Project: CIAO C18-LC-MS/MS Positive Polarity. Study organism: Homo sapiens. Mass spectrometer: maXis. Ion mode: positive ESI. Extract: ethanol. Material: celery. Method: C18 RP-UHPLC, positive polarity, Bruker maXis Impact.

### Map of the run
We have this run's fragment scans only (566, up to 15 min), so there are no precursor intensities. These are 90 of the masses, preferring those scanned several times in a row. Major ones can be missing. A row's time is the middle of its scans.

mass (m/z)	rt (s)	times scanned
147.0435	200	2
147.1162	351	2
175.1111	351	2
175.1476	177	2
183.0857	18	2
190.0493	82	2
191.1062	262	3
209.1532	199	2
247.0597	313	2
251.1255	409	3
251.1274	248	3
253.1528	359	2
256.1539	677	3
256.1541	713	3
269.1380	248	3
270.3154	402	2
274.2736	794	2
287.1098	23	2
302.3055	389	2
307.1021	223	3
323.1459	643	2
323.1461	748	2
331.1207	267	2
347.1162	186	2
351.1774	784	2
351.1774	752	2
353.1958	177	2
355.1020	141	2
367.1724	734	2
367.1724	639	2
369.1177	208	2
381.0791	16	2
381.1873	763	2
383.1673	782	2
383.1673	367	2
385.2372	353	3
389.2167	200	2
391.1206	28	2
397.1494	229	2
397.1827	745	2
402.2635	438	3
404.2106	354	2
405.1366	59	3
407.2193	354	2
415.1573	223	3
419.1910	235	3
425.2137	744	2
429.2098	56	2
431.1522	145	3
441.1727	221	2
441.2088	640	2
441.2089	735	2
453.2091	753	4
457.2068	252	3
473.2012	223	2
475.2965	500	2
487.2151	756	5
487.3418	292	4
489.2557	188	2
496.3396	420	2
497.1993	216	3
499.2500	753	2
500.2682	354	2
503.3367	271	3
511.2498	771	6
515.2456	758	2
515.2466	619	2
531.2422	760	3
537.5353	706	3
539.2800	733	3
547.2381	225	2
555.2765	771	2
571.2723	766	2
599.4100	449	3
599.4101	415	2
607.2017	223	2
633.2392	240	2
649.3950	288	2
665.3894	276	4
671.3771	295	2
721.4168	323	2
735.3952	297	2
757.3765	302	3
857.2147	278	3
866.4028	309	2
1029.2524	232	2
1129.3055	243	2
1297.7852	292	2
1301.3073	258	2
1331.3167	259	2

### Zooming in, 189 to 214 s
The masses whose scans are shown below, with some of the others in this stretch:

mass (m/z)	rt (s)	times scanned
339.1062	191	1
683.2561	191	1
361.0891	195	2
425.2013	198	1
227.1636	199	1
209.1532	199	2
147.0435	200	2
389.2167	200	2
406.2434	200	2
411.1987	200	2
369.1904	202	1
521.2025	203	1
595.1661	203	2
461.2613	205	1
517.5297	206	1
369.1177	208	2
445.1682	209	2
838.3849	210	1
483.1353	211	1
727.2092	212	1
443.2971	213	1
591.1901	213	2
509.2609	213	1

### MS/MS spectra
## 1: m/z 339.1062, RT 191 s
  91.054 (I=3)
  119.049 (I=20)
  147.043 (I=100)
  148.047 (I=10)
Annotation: Peaks explained: 147.043 C9H7O2+, 119.049 C8H7O+, 91.054 C7H7+. Level 2: 1,3,4-trihydroxy-5-[(E)-3-(4-hydroxyphenyl)prop-2-enoyl]oxycyclohexane-1-carboxylic acid | C16H18O8 | [M+H]+ | O=C(C=Cc1ccc(O)cc1)OC1CC(O)(C(=O)O)CC(O)C1O The spectrum does not separate it from 4-P-Coumaroylquinic acid (O=C(C=Cc1ccc(O)cc1)OC1C(O)CC(O)(C(=O)O)CC1O). Belongs to Organooxygen compounds.

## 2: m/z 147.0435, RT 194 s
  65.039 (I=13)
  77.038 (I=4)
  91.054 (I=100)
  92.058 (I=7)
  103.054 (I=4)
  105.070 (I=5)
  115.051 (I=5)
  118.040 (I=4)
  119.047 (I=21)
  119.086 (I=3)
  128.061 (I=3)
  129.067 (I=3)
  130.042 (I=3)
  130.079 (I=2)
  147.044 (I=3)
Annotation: Precursor loses CO to 119.047. Tentative composition C9H7O2+. This spectrum alone may not be enough to confirm it. Confidence 0.82.

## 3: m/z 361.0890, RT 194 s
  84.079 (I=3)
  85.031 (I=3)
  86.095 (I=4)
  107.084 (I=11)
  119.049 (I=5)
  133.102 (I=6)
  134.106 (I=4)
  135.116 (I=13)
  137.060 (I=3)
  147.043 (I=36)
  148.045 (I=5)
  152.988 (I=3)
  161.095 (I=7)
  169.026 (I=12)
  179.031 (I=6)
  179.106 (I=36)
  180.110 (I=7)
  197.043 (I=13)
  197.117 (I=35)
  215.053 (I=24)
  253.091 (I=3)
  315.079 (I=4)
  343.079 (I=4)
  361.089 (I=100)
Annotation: Elutes with scan 1, and the two masses fit one molecule, C16H18O8, as [M+H]+ there and [M+Na]+ here. So this ion is probably C16H18NaO8+.
Structure candidates for C16H18O8 [M+Na]+, most likely first:
O=C(C=Cc1ccc(O)cc1)OC1CC(O)(C(=O)O)CC(O)C1O, p=24%
4-P-Coumaroylquinic acid, O=C(C=Cc1ccc(O)cc1)OC1C(O)CC(O)(C(=O)O)CC1O, p=13%
O=C(C=Cc1ccc(O)cc1)OC(=O)C1(O)CC(O)C(O)C(O)C1, p=7%
O=C(C=Cc1ccc(O)cc1)OC1(C(=O)O)CC(O)C(O)C(O)C1, p=4%
something else, p=52%

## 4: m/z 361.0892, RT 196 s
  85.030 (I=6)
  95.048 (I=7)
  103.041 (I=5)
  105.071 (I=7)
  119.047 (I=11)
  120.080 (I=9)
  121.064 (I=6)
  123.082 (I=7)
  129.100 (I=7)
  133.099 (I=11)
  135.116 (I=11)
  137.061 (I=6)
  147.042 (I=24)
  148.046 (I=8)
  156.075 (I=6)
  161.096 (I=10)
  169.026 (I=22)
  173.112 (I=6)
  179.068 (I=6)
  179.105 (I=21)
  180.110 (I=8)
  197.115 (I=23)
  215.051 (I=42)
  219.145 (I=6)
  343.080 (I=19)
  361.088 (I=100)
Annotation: Appears at about the same time as scan 1, and the two masses fit one molecule, C16H18O8, as [M+H]+ there and [M+Na]+ here. From this scan alone: Low-mass fragments fit 135.116 C10H15+, 120.080 C8H10N+.

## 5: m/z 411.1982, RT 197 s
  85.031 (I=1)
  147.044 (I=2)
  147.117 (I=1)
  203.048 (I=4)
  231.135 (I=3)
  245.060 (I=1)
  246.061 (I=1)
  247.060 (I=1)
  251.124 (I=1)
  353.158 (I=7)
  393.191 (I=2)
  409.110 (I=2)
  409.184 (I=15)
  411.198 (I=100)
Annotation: Precursor loses C6H12O6 to 231.135. Assigned product ions: 251.124 C12H20NaO4+, 231.135 C13H20NaO2+, 147.117 C11H15+, 147.044 C9H7O2+. Tentative composition C19H32NaO8+.

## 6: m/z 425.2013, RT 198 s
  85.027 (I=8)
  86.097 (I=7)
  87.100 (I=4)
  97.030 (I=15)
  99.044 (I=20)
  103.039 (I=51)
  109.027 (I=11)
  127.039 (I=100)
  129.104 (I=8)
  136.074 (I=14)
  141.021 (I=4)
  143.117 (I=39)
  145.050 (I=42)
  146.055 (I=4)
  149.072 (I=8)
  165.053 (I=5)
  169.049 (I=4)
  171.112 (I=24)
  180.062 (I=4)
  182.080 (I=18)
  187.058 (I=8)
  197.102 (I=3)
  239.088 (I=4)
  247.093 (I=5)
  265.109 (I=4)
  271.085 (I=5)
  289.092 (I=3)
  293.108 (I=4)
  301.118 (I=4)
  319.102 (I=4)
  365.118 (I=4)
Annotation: Low-mass fragments fit 171.112 C8H15N2O2+, 127.039 C6H7O3+, 103.039 C4H7O3+.

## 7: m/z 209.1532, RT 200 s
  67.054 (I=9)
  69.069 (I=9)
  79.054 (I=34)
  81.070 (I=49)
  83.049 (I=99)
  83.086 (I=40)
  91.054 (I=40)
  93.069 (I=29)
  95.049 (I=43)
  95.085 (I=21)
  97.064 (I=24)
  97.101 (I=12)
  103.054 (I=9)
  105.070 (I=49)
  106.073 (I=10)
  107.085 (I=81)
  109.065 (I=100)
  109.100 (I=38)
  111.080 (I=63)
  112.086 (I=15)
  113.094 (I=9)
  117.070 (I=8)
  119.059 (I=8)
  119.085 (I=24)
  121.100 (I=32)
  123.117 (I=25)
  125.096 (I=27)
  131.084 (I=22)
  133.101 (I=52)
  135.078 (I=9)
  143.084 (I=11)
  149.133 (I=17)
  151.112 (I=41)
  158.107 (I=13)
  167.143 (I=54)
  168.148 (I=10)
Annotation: Fragment formulas: 109.065 C7H9O+, 107.085 C8H11+, 83.049 C5H7O+. Ion formula C13H21O2+; adduct and structure open. Confidence 1.00.

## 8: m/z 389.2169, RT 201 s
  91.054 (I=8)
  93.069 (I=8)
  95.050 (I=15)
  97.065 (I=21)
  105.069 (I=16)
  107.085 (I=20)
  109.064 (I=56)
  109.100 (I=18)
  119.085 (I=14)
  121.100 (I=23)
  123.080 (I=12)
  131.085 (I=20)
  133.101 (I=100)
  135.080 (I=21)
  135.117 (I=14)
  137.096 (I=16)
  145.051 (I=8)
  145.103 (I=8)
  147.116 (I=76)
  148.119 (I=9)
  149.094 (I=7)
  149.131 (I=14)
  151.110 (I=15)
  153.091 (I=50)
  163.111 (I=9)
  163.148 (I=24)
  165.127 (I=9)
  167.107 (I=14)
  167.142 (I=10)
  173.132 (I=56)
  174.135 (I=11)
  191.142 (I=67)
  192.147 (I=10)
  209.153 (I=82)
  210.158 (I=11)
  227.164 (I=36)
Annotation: Assigned product ions: 209.153 C13H21O2+, 191.142 C13H19O+, 173.132 C13H17+, 147.116 C11H15+, 133.101 C10H13+, 109.064 C7H9O+. Likely formula C19H32O8 ([M+H]+, ion C19H33O8+). Confidence 0.93.

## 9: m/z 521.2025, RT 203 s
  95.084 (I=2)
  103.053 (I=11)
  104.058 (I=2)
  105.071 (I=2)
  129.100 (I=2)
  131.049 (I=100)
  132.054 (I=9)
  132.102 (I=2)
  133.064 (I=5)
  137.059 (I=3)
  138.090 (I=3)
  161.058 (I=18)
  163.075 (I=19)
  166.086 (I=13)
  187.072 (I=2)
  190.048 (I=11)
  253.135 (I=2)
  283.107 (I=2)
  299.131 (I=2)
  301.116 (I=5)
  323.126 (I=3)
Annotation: Low-mass fragments fit 166.086 C9H12NO2+, 103.053 C8H7+. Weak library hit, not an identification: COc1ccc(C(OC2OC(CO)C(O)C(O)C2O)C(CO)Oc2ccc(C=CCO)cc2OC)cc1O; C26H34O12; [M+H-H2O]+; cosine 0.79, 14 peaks.

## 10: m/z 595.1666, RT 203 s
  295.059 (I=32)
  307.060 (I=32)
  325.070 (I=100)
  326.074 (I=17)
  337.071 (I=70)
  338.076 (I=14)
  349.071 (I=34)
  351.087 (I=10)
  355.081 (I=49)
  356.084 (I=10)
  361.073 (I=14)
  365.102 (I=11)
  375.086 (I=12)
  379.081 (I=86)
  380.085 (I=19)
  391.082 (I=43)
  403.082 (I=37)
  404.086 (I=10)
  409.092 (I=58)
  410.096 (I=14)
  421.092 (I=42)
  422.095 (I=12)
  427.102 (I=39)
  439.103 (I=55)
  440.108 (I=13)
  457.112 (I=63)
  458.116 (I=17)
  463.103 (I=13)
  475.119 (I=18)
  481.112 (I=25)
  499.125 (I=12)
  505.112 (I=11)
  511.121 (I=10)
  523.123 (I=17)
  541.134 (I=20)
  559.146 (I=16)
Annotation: Assigned product ions: 337.071 C19H13O6+, 325.070 C18H13O6+. Vicenin 2, C27H30O15, [M+H]+, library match (level 2). SMILES O=c1cc(-c2ccc(O)cc2)oc2c(C3OC(CO)C(O)C(O)C3O)c(O)c(C3OC(CO)C(O)C(O)C3O)c(O)c12 The spectrum does not separate it from 5,7-dihydroxy-3-(4-hydroxyphenyl)-6,8-bis[3,4,5-trihydroxy-6-(hydroxymethyl)oxan-2-yl]chromen-4-one (O=c1c(-c2ccc(O)cc2)coc2c(C3OC(CO)C(O)C(O)C3O)c(O)c(C3OC(CO)C(O)C(O)C3O)c(O)c12). Belongs to Phenylpropanoids and polyketides > Flavonoids.

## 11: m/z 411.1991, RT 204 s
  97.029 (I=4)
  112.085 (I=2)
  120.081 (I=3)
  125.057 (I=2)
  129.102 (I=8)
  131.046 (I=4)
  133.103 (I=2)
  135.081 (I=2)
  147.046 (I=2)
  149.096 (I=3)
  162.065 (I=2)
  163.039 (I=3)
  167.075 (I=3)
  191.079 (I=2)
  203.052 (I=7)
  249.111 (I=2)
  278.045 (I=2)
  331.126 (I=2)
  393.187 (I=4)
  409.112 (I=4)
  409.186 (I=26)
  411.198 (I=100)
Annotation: Elutes with scan 8, and together they fit one molecule, C19H32O8, as [M+H]+ there and [M+Na]+ here. Without that clue: Precursor loses H2O to 393.187. Low-mass fragments fit 149.096 C10H13O+, 129.102 C6H13N2O+, 120.081 C8H10N+, 97.029 C5H5O2+.

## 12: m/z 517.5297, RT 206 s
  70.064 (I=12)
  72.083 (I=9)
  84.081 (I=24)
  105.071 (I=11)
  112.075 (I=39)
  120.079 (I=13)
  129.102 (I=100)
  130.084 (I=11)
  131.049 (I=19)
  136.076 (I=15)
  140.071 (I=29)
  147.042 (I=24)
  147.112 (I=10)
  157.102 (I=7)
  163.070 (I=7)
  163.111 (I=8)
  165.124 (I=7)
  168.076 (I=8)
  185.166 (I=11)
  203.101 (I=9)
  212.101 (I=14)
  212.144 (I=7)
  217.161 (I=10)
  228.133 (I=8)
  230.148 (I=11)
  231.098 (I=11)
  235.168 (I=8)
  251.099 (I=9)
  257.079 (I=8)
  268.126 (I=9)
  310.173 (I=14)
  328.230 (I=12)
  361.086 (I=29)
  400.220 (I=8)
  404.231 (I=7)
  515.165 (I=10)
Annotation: Low-mass fragments fit 140.071 C7H10NO2+, 136.076 C8H10NO+, 129.102 C6H13N2O+, 112.075 C6H10NO+, 84.081 C5H10N+.

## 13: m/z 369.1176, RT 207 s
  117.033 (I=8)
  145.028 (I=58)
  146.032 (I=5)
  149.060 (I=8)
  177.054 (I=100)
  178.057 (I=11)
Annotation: Assigned ions: 177.054 C10H9O3+, 149.060 C9H9O2+, 145.028 C9H5O2+, 117.033 C8H5O+. [M+H]+ of C17H20O9; best candidate, uncertain: 3-O-Feruloylquinic acid, COc1cc(C=CC(=O)OC2CC(O)(C(=O)O)CC(O)C2O)ccc1O. Confidence 0.68.
Structure candidates for C17H20O9 [M+H]+, most likely first:
3-O-Feruloylquinic acid, COc1cc(C=CC(=O)OC2CC(O)(C(=O)O)CC(O)C2O)ccc1O, p=68%
COc1ccc(C=CC(=O)OC2CC(O)(C(=O)O)CC(O)C2O)cc1O, p=8%
4-Feruloylquinic acid, COc1cc(C=CC(=O)OC2C(O)CC(O)(C(=O)O)CC2O)ccc1O, p=4%
something else, p=20%

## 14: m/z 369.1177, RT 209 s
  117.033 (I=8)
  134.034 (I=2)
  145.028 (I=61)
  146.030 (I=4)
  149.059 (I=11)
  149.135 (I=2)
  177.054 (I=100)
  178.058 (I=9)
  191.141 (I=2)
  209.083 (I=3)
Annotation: Fragment formulas: 177.054 C10H9O3+, 145.028 C9H5O2+. [M+H]+ of C17H20O9; best candidate, uncertain: 3-O-Feruloylquinic acid, COc1cc(C=CC(=O)OC2CC(O)(C(=O)O)CC(O)C2O)ccc1O. Confidence 0.67. Likely class: Organooxygen compounds.
Structure candidates for C17H20O9 [M+H]+, most likely first:
3-O-Feruloylquinic acid, COc1cc(C=CC(=O)OC2CC(O)(C(=O)O)CC(O)C2O)ccc1O, p=67%
COc1ccc(C=CC(=O)OC2CC(O)(C(=O)O)CC(O)C2O)cc1O, p=8%
4-Feruloylquinic acid, COc1cc(C=CC(=O)OC2C(O)CC(O)(C(=O)O)CC2O)ccc1O, p=4%
something else, p=21%

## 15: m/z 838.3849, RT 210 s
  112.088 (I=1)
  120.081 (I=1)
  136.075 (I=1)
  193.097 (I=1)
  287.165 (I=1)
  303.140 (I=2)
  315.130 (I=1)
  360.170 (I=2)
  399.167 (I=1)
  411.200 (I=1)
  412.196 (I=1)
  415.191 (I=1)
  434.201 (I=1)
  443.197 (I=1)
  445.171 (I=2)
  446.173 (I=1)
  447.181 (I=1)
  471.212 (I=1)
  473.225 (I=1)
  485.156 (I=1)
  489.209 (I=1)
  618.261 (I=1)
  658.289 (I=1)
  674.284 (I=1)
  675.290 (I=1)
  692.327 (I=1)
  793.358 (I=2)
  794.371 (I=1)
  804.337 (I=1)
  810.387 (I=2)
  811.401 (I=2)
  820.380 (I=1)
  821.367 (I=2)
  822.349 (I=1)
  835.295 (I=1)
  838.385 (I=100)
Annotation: Precursor loses CO to 810.387, C6H10O4 to 692.327.

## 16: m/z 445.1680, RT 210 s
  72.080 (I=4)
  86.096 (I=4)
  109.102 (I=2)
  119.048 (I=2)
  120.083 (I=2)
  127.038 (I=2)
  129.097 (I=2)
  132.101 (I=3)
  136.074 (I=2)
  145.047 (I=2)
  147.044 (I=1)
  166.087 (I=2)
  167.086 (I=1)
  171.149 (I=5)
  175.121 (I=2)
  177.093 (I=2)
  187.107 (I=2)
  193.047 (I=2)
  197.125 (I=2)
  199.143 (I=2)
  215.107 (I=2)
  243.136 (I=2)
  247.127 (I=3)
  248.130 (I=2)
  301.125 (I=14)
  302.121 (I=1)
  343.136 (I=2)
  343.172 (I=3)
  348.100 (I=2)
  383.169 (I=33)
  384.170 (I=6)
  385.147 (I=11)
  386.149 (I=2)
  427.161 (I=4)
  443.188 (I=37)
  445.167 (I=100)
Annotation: Precursor loses C2H4O2 to 385.147. Low-mass fragments fit 171.149 C9H19N2O+, 86.096 C5H12N+, 72.080 C4H10N+.

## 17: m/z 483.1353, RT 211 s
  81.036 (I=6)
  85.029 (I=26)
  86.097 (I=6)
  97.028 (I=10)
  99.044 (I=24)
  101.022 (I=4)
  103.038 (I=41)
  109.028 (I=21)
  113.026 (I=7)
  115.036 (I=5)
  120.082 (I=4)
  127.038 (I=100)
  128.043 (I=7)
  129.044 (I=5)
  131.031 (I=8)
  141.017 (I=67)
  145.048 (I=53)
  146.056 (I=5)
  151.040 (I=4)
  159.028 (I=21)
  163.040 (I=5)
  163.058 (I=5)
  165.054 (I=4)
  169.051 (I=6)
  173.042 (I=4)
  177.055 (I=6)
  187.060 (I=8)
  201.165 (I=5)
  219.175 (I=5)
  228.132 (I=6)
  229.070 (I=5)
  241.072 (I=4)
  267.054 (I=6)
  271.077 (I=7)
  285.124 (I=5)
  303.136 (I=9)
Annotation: Precursor loses C12H20O10 to 159.028. Peaks explained: 145.048 C6H9O4+, 141.017 C6H5O4+, 127.038 C6H7O3+, 103.038 C4H7O3+. Tentative composition C18H27O15+. Confidence 0.75.

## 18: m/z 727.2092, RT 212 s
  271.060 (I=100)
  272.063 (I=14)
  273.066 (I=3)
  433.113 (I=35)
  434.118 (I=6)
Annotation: Fragments: 433.113 C21H21O10+, 271.060 C15H11O5+. Ion formula C32H39O19+; adduct and structure open. Confidence 0.99.

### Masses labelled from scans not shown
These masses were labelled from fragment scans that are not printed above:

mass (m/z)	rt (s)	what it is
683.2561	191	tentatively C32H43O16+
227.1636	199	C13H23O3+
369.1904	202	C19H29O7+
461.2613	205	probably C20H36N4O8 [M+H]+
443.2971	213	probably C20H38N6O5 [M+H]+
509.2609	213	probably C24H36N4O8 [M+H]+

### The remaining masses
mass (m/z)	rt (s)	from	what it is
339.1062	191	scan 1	putatively 1,3,4-trihydroxy-5-[(E)-3-(4-hydroxyphenyl)prop-2-enoyl]oxycyclohexane-1-carboxylic acid or an isomer, C16H18O8 [M+H]+
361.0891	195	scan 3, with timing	probably [M+Na]+ of the molecule that gives 339.1062 (C16H18O8)
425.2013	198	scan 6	unassigned
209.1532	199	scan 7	C13H21O2+
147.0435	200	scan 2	tentatively C9H7O2+
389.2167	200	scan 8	probably C19H32O8 [M+H]+
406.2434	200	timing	probably [M+NH4]+ of the molecule that gives 389.2167 (C19H32O8)
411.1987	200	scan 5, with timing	probably [M+Na]+ of the molecule that gives 389.2167 (C19H32O8)
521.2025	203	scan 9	unassigned
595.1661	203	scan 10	putatively Vicenin 2 or an isomer, C27H30O15 [M+H]+
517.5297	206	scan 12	unassigned
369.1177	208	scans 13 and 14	tentatively 3-O-Feruloylquinic acid, C17H20O9 [M+H]+
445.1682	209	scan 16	unassigned
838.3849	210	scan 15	unassigned
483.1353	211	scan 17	tentatively C18H27O15+
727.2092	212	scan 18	C32H39O19+
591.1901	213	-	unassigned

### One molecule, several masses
- At 191 s, 2 masses probably come from one molecule, putatively 1,3,4-trihydroxy-5-[(E)-3-(4-hydroxyphenyl)prop-2-enoyl]oxycyclohexane-1-carboxylic acid or an isomer (C16H18O8): 339.1062 [M+H]+ and 361.0891 [M+Na]+.
- At 200 s, 3 masses probably come from one molecule, C19H32O8: 389.2167 [M+H]+, 411.1987 [M+Na]+ and 406.2434 [M+NH4]+.